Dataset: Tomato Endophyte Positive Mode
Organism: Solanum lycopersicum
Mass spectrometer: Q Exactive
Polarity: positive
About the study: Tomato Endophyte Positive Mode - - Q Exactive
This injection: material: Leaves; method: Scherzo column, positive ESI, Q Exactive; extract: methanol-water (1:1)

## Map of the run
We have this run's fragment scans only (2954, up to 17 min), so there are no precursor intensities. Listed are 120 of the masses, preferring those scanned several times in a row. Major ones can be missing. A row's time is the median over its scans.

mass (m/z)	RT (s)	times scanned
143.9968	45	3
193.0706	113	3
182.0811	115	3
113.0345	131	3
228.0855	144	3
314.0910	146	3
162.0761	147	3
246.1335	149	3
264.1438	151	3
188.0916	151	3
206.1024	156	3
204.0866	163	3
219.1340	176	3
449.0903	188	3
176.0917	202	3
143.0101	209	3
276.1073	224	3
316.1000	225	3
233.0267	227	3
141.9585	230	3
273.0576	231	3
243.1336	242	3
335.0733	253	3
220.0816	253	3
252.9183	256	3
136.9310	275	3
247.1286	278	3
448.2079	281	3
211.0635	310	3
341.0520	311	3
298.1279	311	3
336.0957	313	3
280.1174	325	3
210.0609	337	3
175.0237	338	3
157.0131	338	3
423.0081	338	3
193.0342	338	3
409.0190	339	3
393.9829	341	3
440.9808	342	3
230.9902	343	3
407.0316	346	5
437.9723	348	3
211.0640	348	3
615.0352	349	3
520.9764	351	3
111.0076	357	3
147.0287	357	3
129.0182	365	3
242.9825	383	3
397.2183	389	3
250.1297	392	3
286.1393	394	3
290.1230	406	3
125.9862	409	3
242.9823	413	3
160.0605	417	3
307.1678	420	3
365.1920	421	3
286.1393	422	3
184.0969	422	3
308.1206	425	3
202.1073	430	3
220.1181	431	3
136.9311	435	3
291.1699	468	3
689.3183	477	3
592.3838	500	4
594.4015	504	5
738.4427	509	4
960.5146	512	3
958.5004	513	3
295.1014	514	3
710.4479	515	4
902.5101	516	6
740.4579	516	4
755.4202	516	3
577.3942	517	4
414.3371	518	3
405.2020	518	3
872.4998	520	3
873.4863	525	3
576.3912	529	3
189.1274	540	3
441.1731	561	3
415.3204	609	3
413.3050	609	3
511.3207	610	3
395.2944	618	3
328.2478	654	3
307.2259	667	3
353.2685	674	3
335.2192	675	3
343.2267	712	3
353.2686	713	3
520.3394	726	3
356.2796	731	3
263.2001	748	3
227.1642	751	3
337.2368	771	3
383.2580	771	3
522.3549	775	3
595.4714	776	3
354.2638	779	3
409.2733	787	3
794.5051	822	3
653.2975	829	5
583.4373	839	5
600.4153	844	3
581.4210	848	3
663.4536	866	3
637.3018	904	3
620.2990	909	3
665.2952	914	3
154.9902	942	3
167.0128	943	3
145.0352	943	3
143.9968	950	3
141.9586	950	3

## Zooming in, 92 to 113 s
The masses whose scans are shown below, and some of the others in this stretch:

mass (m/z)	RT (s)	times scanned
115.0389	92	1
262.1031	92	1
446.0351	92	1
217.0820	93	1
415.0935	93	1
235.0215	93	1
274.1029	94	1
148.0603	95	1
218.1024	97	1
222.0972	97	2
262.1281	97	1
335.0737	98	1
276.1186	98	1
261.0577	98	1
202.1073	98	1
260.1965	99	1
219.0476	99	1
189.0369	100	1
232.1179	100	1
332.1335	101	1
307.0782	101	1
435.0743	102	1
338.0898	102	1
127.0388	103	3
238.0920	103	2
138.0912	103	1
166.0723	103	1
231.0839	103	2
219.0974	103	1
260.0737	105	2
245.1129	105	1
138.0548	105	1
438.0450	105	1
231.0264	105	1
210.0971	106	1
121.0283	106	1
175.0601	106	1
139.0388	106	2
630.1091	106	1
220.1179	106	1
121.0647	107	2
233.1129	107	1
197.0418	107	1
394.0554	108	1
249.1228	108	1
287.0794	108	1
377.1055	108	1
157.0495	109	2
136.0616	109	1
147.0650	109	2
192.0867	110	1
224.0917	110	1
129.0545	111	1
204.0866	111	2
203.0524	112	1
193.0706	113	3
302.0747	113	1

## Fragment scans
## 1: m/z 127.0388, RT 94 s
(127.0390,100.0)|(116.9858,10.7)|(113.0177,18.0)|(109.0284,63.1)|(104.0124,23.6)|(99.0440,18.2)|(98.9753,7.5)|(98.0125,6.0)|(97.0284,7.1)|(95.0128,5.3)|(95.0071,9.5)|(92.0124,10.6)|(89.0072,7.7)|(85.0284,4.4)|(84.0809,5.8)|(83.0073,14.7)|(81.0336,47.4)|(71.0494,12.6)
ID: Ion formula C6H7O3+; adduct and structure open.
Assigned peaks: 71.0494: C4H7O+ (loss of C2O2) | 81.0336: C5H5O+ (loss of CH2O2) | 85.0284: C4H5O2+ (loss of C2H2O) | 95.0128: C5H3O2+ (loss of CH4O) | 97.0284: C5H5O2+ (loss of CH2O) | 99.0440: C5H7O2+ (loss of CO) | 109.0284: C6H5O2+ (loss of H2O) | 127.0390: C6H7O3+ precursor

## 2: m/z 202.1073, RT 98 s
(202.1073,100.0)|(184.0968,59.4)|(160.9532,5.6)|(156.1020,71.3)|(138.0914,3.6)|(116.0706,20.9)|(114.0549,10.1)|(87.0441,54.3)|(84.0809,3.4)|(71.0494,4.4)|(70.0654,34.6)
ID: Ion formula C9H16NO4+; adduct and structure open. Likely class: Carboxylic acids and derivatives.
Assigned peaks: 70.0654: C4H8N+ | 71.0494: C4H7O+ | 84.0809: C5H10N+ | 87.0441: C4H7O2+ | 114.0549: C5H8NO2+ (loss of C4H8O2) | 116.0706: C5H10NO2+ (loss of C4H6O2) | 138.0914: C8H12NO+ (loss of CH2O2 + H2O) | 156.1020: C8H14NO2+ (loss of CH2O2) | 184.0968: C9H14NO3+ (loss of H2O) | 202.1073: C9H16NO4+ precursor

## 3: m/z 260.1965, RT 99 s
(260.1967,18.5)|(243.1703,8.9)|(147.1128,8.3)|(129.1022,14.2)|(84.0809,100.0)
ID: [M+H]+ of H-Lys-Leu-OH (C12H25N3O3); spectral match. CC(C)CC(NC(=O)C(N)CCCCN)C(=O)O No standard was run, so an isomer is possible.
Assigned peaks: 84.0809: C5H10N+ | 129.1022: C6H13N2O+ | 147.1128: C6H15N2O2+ | 243.1703: C12H23N2O3+ (loss of NH3) | 260.1967: C12H26N3O3+ precursor

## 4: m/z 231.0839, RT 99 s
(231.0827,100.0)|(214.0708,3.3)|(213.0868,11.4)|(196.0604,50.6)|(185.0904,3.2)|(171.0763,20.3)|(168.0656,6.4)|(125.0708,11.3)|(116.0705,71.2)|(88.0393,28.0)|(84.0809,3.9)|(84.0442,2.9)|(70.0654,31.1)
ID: Fragments with one fitting formula: 171.0763 C7H11N2O3+, 125.0708 C6H9N2O+, 88.0393 C3H6NO2+, 84.0809 C5H10N+, 70.0654 C4H8N+. Commonly read as 70.0654 (proline immonium), though other structures fit.

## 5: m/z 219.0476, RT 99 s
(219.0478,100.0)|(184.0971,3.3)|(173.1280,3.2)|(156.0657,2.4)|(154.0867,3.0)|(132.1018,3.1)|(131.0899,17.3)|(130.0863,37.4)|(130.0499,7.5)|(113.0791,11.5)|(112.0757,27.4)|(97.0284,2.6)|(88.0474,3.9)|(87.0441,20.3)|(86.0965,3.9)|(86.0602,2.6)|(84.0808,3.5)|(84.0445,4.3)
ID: Fragments with one fitting formula: 87.0441 C4H7O2+, 84.0445 C4H6NO+.

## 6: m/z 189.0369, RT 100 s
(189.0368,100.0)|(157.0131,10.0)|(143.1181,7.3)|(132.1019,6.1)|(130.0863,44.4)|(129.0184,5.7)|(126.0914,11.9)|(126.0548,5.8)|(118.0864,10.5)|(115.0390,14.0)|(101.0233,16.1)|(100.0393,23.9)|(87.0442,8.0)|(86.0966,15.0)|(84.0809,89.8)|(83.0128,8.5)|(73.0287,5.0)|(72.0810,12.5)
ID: Fragments with one fitting formula: 87.0442 C4H7O2+, 73.0287 C3H5O2+.

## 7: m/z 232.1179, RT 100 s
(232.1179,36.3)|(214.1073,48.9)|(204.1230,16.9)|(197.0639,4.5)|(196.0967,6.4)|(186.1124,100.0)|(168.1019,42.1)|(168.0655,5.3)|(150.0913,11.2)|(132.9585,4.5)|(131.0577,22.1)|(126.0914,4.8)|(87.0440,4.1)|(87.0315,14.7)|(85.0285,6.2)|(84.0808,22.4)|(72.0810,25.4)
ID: Ion formula C10H18NO5+; adduct and structure open.
Candidates, with the chance of each: CC(C)C(NCC(=O)C(O)C(O)CO)C(=O)O as [M+H-H2O]+ 8% | CC(C)C(C(=O)O)N1CC(O)CC1C(=O)O as [M+H]+ 5% | something else 87%
Assigned peaks: 72.0810: C4H10N+ | 84.0808: C5H10N+ | 85.0285: C4H5O2+ | 87.0440: C4H7O2+ | 126.0914: C7H12NO+ | 150.0913: C9H12NO+ | 168.0655: C8H10NO3+ | 168.1019: C9H14NO2+ (loss of CH2O2 + H2O) | 186.1124: C9H16NO3+ (loss of CH2O2) | 196.0967: C10H14NO3+ (loss of 2 H2O) | 204.1230: C9H18NO4+ (loss of CO) | 214.1073: C10H16NO4+ (loss of H2O) | 232.1179: C10H18NO5+ precursor

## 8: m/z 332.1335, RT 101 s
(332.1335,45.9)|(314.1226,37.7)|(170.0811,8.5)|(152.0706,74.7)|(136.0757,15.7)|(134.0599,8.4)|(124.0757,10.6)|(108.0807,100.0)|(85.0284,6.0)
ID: [M+H]+ of C14H21NO8; a weak lead is Pyridoxine + O-Hex, Cc1ncc(COC2OC(CO)C(O)C(O)C2O)c(CO)c1O or something close to it.
Candidates for C14H21NO8 [M+H]+, with the chance of each: Pyridoxine + O-Hex, Cc1ncc(COC2OC(CO)C(O)C(O)C2O)c(CO)c1O 24% | Cc1ncc(COCC2OC(O)C(O)C(O)C2O)c(CO)c1O 6% | Cc1ncc(COC2(CO)OC(CO)C(O)C2O)c(CO)c1O 4% | something else 66%
Assigned peaks: 85.0284: C4H5O2+ | 108.0807: C7H10N+ | 124.0757: C7H10NO+ | 134.0599: C8H8NO+ | 136.0757: C8H10NO+ | 152.0706: C8H10NO2+ | 170.0811: C8H12NO3+ | 314.1226: C14H20NO7+ (loss of H2O) | 332.1335: C14H22NO8+ precursor

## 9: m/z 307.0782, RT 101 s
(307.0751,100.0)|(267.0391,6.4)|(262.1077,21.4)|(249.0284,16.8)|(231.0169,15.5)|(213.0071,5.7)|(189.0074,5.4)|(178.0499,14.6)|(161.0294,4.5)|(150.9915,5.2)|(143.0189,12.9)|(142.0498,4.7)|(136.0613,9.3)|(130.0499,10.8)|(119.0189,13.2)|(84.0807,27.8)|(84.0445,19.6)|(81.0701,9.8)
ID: Fragments with one fitting formula: 142.0498 C6H8NO3+, 130.0499 C5H8NO3+, 84.0807 C5H10N+, 84.0445 C4H6NO+, 81.0701 C6H9+. Commonly read as 84.0807 (lysine or pipecolate immonium), 84.0445 (glutamate or glutamine fragment), though other structures fit.

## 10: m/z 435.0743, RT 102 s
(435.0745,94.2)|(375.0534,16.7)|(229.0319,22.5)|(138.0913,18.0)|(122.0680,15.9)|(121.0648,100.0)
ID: C14H20NaO14+; most likely C14H20O14 as [M+Na]+. No structure assigned. This scan alone may not settle the call.
Candidates for C14H20O14 [M+Na]+, with the chance of each: CC(=O)OC(O)C1OC(O)C(O)(OC(C)=O)C(O)(OC(C)=O)C1(O)OC(C)=O 6% | CC(=O)OC(=O)C(O)(OC(C)=O)C(O)(OC(C)=O)C(O)(OC(C)=O)C(O)CO 5% | CC(=O)OC1(O)OC(CO)C(O)(OC(C)=O)C(O)(OC(C)=O)C1(O)OC(C)=O 5% | something else 84%
Assigned peaks: 121.0648: C8H9O+ | 229.0319: C7H10NaO7+ | 375.0534: C12H16NaO12+ (loss of C2H4O2) | 435.0745: C14H20NaO14+ precursor

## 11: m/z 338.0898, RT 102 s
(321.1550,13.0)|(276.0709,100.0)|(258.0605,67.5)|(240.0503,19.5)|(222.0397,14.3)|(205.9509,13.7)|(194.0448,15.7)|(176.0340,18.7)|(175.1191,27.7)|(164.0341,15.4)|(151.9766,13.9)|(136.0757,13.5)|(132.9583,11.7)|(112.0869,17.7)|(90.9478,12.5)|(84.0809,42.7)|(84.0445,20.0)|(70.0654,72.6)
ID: Formula candidates: C12H20NO8S+, score 0.24. Fragments with one fitting formula: 136.0757 C8H10NO+, 112.0869 C5H10N3+, 84.0809 C5H10N+, 84.0445 C4H6NO+, 70.0654 C4H8N+. Commonly read as 84.0809 (lysine or pipecolate immonium), 84.0445 (glutamate or glutamine fragment), 70.0654 (proline immonium), though other structures fit.

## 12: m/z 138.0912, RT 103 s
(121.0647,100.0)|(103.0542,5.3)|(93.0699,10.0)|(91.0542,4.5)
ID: Ion formula C8H12NO+; adduct and structure open.
Assigned peaks: 91.0542: C7H7+ (loss of CH5NO) | 93.0699: C7H9+ (loss of CH3NO) | 103.0542: C8H7+ (loss of H2O + NH3) | 121.0647: C8H9O+ (loss of NH3)

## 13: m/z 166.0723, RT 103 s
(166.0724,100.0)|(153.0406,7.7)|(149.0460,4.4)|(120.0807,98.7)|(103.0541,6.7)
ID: Best ion formula, uncertain: C6H8N5O+.

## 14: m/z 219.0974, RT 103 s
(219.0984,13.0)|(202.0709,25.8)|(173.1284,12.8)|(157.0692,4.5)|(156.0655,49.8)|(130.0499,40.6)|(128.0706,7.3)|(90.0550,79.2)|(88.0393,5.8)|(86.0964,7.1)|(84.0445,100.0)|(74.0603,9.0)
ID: C8H14N2O5, [M+H]+: Gamma-Glutamylalanine or an isomer (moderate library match). CC(NC(=O)CCC(N)C(=O)O)C(=O)O.
Assigned peaks: 84.0445: C4H6NO+ | 90.0550: C3H8NO2+ | 128.0706: C6H10NO2+ (loss of C2H5NO3) | 130.0499: C5H8NO3+ (loss of C3H7NO2) | 156.0655: C7H10NO3+ (loss of CH5NO2) | 202.0709: C8H12NO5+ (loss of NH3) | 219.0984: C8H15N2O5+ precursor

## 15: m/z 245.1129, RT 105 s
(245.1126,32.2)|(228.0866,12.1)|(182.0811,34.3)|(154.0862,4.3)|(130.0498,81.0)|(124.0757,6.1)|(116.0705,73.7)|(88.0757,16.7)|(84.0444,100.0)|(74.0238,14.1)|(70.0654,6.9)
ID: C10H17N2O5+; most likely C10H16N2O5 as [M+H]+. No structure assigned. Likely class: Carboxylic acids and derivatives.
Assigned peaks: 70.0654: C4H8N+ | 74.0238: C2H4NO2+ | 84.0444: C4H6NO+ | 88.0757: C4H10NO+ | 116.0705: C5H10NO2+ | 124.0757: C7H10NO+ | 130.0498: C5H8NO3+ | 154.0862: C8H12NO2+ (loss of C2H5NO3) | 182.0811: C9H12NO3+ (loss of CH5NO2) | 228.0866: C10H14NO5+ (loss of NH3) | 245.1126: C10H17N2O5+ precursor

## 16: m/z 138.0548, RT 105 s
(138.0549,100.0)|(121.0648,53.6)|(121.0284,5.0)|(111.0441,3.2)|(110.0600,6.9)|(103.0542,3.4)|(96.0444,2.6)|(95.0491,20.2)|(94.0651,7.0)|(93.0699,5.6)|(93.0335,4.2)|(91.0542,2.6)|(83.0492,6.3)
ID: Ion formula C7H8NO2+; adduct and structure open.

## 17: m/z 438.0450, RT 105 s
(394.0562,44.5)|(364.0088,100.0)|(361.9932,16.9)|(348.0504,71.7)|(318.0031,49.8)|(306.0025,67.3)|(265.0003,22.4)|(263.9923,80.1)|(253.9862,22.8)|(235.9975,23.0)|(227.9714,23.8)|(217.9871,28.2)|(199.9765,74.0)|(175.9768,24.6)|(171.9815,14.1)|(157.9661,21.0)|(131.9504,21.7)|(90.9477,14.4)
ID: Likely iron adduct ion: FeC14H22O12+.

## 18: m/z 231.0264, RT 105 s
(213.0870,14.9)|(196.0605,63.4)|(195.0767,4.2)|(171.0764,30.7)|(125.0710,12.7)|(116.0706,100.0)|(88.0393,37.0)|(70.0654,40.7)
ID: Fragments with one fitting formula: 88.0393 C3H6NO2+, 70.0654 C4H8N+. Commonly read as 70.0654 (proline immonium), though other structures fit.

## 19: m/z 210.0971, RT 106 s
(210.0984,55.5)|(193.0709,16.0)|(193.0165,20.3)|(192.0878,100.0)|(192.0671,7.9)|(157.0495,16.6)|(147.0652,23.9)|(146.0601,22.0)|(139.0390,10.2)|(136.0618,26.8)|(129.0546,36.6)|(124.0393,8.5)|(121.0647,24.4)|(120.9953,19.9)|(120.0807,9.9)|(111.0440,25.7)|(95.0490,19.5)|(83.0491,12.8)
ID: Ion formula C7H16NO6+; adduct and structure open. This scan alone may not settle the call.

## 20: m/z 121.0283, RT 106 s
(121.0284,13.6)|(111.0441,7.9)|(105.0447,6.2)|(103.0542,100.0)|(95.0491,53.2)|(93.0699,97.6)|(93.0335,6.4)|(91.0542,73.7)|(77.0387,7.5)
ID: Ion formula C7H5O2+; adduct and structure open. Some main peaks are unassigned, so the spectrum may be mixed.

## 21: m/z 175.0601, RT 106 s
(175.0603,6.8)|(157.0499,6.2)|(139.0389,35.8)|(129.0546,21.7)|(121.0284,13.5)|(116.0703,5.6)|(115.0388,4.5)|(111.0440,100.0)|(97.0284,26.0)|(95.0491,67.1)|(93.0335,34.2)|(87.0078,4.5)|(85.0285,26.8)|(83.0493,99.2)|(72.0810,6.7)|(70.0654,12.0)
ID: Putatively Quinic acid (C7H12O6, [M+H-H2O]+): O=C(O)C1(O)CC(O)C(O)C(O)C1.
Assigned peaks: 83.0493: C5H7O+ (loss of C2H4O4) | 85.0285: C4H5O2+ (loss of C3H6O3) | 87.0078: C3H3O3+ (loss of C4H8O2) | 93.0335: C6H5O+ | 95.0491: C6H7O+ (loss of CH4O4) | 97.0284: C5H5O2+ (loss of C2H6O3) | 111.0440: C6H7O2+ (loss of CH2O2 + H2O) | 115.0388: C5H7O3+ (loss of C2H4O2) | 121.0284: C7H5O2+ (loss of 3 H2O) | 129.0546: C6H9O3+ (loss of CH2O2) | 139.0389: C7H7O3+ (loss of 2 H2O) | 157.0499: C7H9O4+ (loss of H2O) | 175.0603: C7H11O5+ precursor

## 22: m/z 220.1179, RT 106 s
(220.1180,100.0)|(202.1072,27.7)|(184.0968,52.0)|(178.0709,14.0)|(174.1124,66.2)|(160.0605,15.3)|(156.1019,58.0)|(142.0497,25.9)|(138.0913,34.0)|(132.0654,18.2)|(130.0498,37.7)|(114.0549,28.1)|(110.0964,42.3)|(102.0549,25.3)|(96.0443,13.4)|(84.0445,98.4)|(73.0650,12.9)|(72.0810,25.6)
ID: C9H18NO5+; most likely C9H17NO5 as [M+H]+. No structure assigned. Likely class: Carboxylic acids and derivatives.
Candidates for C9H17NO5 [M+H]+, with the chance of each: 2-(2-hydroxybutylamino)pentanedioic acid, CCC(O)CNC(CCC(=O)O)C(=O)O 11% | CC(O)C(C)NC(CCC(=O)O)C(=O)O (in silico) 8% | O=C(O)CCC(NCCCCO)C(=O)O (in silico) 3% | something else 78%
Assigned peaks: 72.0810: C4H10N+ | 73.0650: C4H9O+ | 84.0445: C4H6NO+ | 96.0443: C5H6NO+ | 102.0549: C4H8NO2+ | 110.0964: C7H12N+ | 114.0549: C5H8NO2+ | 130.0498: C5H8NO3+ (loss of C4H10O2) | 132.0654: C5H10NO3+ (loss of C4H8O2) | 138.0913: C8H12NO+ | 142.0497: C6H8NO3+ | 156.1019: C8H14NO2+ (loss of CH2O2 + H2O) | 160.0605: C6H10NO4+ (loss of C3H8O) | 174.1124: C8H16NO3+ (loss of CH2O2) | 178.0709: C6H12NO5+ (loss of C3H6) | 184.0968: C9H14NO3+ (loss of 2 H2O) | 202.1072: C9H16NO4+ (loss of H2O) | 220.1180: C9H18NO5+ precursor

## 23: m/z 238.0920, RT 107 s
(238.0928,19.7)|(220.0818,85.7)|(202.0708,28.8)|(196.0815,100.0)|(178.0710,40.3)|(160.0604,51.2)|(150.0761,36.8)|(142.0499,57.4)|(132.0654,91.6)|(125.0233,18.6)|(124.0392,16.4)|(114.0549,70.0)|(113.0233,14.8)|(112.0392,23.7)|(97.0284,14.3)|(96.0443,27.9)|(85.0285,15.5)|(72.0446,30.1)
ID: C8H16NO7+; most likely C8H15NO7 as [M+H]+. No structure assigned.
Candidates for C8H15NO7 [M+H]+, with the chance of each: N-acetyl-glucosaminic acid, CC(=O)NC(C(=O)O)C(O)C(O)C(O)CO 27% | CC(=O)OC(C(N)C(=O)O)C(O)C(O)CO (in silico) 4% | CC(=O)OC(C(O)CO)C(O)C(N)C(=O)O (in silico) 4% | something else 65%
Assigned peaks: 72.0446: C3H6NO+ | 85.0285: C4H5O2+ | 96.0443: C5H6NO+ | 97.0284: C5H5O2+ | 112.0392: C5H6NO2+ | 113.0233: C5H5O3+ | 114.0549: C5H8NO2+ | 124.0392: C6H6NO2+ | 125.0233: C6H5O3+ | 132.0654: C5H10NO3+ | 142.0499: C6H8NO3+ | 150.0761: C5H12NO4+ (loss of C3H4O3) | 160.0604: C6H10NO4+ (loss of C2H6O3) | 178.0710: C6H12NO5+ (loss of C2H4O2) | 196.0815: C6H14NO6+ (loss of C2H2O) | 202.0708: C8H12NO5+ (loss of 2 H2O) | 220.0818: C8H14NO6+ (loss of H2O) | 238.0928: C8H16NO7+ precursor

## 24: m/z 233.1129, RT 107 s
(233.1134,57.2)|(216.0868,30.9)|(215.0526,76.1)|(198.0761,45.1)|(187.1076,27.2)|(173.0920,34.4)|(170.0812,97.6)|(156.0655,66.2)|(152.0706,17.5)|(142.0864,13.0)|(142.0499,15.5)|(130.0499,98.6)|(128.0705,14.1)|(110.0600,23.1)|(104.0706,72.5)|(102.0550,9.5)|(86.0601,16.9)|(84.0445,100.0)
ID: C9H17N2O5+; most likely C9H16N2O5 as [M+H]+. No structure assigned. Likely class: Carboxylic acids and derivatives.
Candidates for C9H16N2O5 [M+H]+, with the chance of each: CC(CNC(=O)CCC(N)C(=O)O)C(=O)O 54% | gamma-Glutamyl-GABA, NC(CCC(=O)NCCCC(=O)O)C(=O)O 14% | something else 32%
Assigned peaks: 84.0445: C4H6NO+ | 86.0601: C4H8NO+ | 102.0550: C4H8NO2+ | 104.0706: C4H10NO2+ | 110.0600: C6H8NO+ | 128.0705: C6H10NO2+ | 130.0499: C5H8NO3+ | 142.0499: C6H8NO3+ (loss of C3H9NO2) | 142.0864: C7H12NO2+ (loss of C2H5NO3) | 152.0706: C8H10NO2+ | 156.0655: C7H10NO3+ (loss of C2H7NO2) | 170.0812: C8H12NO3+ (loss of CH5NO2) | 173.0920: C7H13N2O3+ (loss of C2H4O2) | 187.1076: C8H15N2O3+ (loss of CH2O2) | 198.0761: C9H12NO4+ (loss of H2O + NH3) | 216.0868: C9H14NO5+ (loss of NH3) | 233.1134: C9H17N2O5+ precursor

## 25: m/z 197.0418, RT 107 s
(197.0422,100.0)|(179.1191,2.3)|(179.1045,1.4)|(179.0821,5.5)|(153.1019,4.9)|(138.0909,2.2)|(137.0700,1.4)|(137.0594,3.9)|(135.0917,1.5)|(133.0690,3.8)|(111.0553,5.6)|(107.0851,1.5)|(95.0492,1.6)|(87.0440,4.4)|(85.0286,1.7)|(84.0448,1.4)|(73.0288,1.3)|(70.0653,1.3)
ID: Fragments with one fitting formula: 95.0492 C6H7O+, 87.0440 C4H7O2+, 85.0286 C4H5O2+, 73.0288 C3H5O2+.

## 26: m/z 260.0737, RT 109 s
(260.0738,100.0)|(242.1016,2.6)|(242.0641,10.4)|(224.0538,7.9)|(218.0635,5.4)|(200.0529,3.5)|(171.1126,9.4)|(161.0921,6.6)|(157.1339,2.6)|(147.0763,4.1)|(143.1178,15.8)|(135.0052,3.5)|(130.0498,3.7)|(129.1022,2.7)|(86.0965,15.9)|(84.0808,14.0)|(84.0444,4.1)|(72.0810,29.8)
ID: Elutes with scan 23, and the two masses fit one molecule, C8H15NO7, as [M+H]+ there and [M+Na]+ here. That would make the ion C8H15NNaO7+.
Assigned peaks: 72.0810: C4H10N+ | 84.0444: C4H6NO+ | 84.0808: C5H10N+ | 86.0965: C5H12N+ | 130.0498: C5H8NO3+ | 200.0529: C6H11NNaO5+ (loss of C2H4O2) | 218.0635: C6H13NNaO6+ (loss of C2H2O) | 242.0641: C8H13NNaO6+ (loss of H2O) | 260.0738: C8H15NNaO7+ precursor

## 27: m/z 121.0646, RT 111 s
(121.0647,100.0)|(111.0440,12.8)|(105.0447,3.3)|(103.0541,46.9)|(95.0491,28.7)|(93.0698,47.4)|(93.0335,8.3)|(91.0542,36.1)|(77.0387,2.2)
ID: Ion formula C8H9O+; adduct and structure open.
Assigned peaks: 77.0387: C6H5+ (loss of C2H4O) | 91.0542: C7H7+ (loss of CH2O) | 93.0335: C6H5O+ (loss of C2H4) | 93.0698: C7H9+ (loss of CO) | 95.0491: C6H7O+ (loss of C2H2) | 103.0541: C8H7+ (loss of H2O) | 121.0647: C8H9O+ precursor

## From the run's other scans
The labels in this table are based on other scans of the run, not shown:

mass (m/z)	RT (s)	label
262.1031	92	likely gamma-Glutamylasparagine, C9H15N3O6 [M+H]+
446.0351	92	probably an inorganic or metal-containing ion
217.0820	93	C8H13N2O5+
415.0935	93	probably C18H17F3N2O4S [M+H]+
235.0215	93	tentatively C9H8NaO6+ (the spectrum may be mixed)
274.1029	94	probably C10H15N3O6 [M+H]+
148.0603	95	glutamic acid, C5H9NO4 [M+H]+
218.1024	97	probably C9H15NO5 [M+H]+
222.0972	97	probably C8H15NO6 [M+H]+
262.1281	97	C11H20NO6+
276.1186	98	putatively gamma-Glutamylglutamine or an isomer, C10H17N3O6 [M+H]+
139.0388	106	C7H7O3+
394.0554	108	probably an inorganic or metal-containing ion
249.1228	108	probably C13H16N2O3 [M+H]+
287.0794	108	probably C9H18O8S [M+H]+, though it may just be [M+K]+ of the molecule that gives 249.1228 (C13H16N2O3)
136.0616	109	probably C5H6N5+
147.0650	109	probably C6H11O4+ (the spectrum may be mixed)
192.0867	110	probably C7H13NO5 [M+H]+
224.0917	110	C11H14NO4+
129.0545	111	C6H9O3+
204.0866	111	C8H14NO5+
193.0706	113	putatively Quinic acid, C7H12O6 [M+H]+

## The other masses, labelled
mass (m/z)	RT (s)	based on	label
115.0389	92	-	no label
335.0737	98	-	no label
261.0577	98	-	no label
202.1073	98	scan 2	C9H16NO4+
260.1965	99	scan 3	putatively H-Lys-Leu-OH or an isomer, C12H25N3O3 [M+H]+
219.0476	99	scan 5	no label
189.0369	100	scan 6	no label
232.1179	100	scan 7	C10H18NO5+
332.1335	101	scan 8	tentatively Pyridoxine + O-Hex or an isomer, C14H21NO8 [M+H]+
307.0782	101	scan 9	no label
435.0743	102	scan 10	probably C14H20O14 [M+Na]+
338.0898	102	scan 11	no label
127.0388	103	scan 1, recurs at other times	C6H7O3+ (perhaps background, or a peak's tail)
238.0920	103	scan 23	probably C8H15NO7 [M+H]+
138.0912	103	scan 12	C8H12NO+
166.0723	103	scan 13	tentatively C6H8N5O+
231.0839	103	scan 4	no label
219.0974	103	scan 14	tentatively Gamma-Glutamylalanine or an isomer, C8H14N2O5 [M+H]+
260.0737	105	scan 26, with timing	probably [M+Na]+ of the molecule that gives 238.0920 (C8H15NO7)
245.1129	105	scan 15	probably C10H16N2O5 [M+H]+
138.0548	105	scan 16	probably C7H8NO2+
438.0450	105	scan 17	probably an iron adduct ion
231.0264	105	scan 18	no label
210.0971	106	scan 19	probably C7H16NO6+
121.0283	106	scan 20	probably C7H5O2+ (the spectrum may be mixed)
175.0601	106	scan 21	putatively Quinic acid, C7H12O6 [M+H-H2O]+
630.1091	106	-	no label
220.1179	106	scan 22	probably C9H17NO5 [M+H]+
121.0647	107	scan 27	C8H9O+
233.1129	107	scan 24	probably C9H16N2O5 [M+H]+
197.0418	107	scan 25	no label
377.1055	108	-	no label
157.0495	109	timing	probably [M+H-2H2O]+ of the molecule that gives 193.0706 (putatively Quinic acid)
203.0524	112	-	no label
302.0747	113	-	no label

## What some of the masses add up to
- At 103 s, 2 masses probably come from one molecule, C8H15NO7: 238.0920 [M+H]+ and 260.0737 [M+Na]+.
- At 113 s, 2 masses probably come from one molecule, putatively Quinic acid (C7H12O6): 193.0706 [M+H]+ and 157.0495 [M+H-2H2O]+.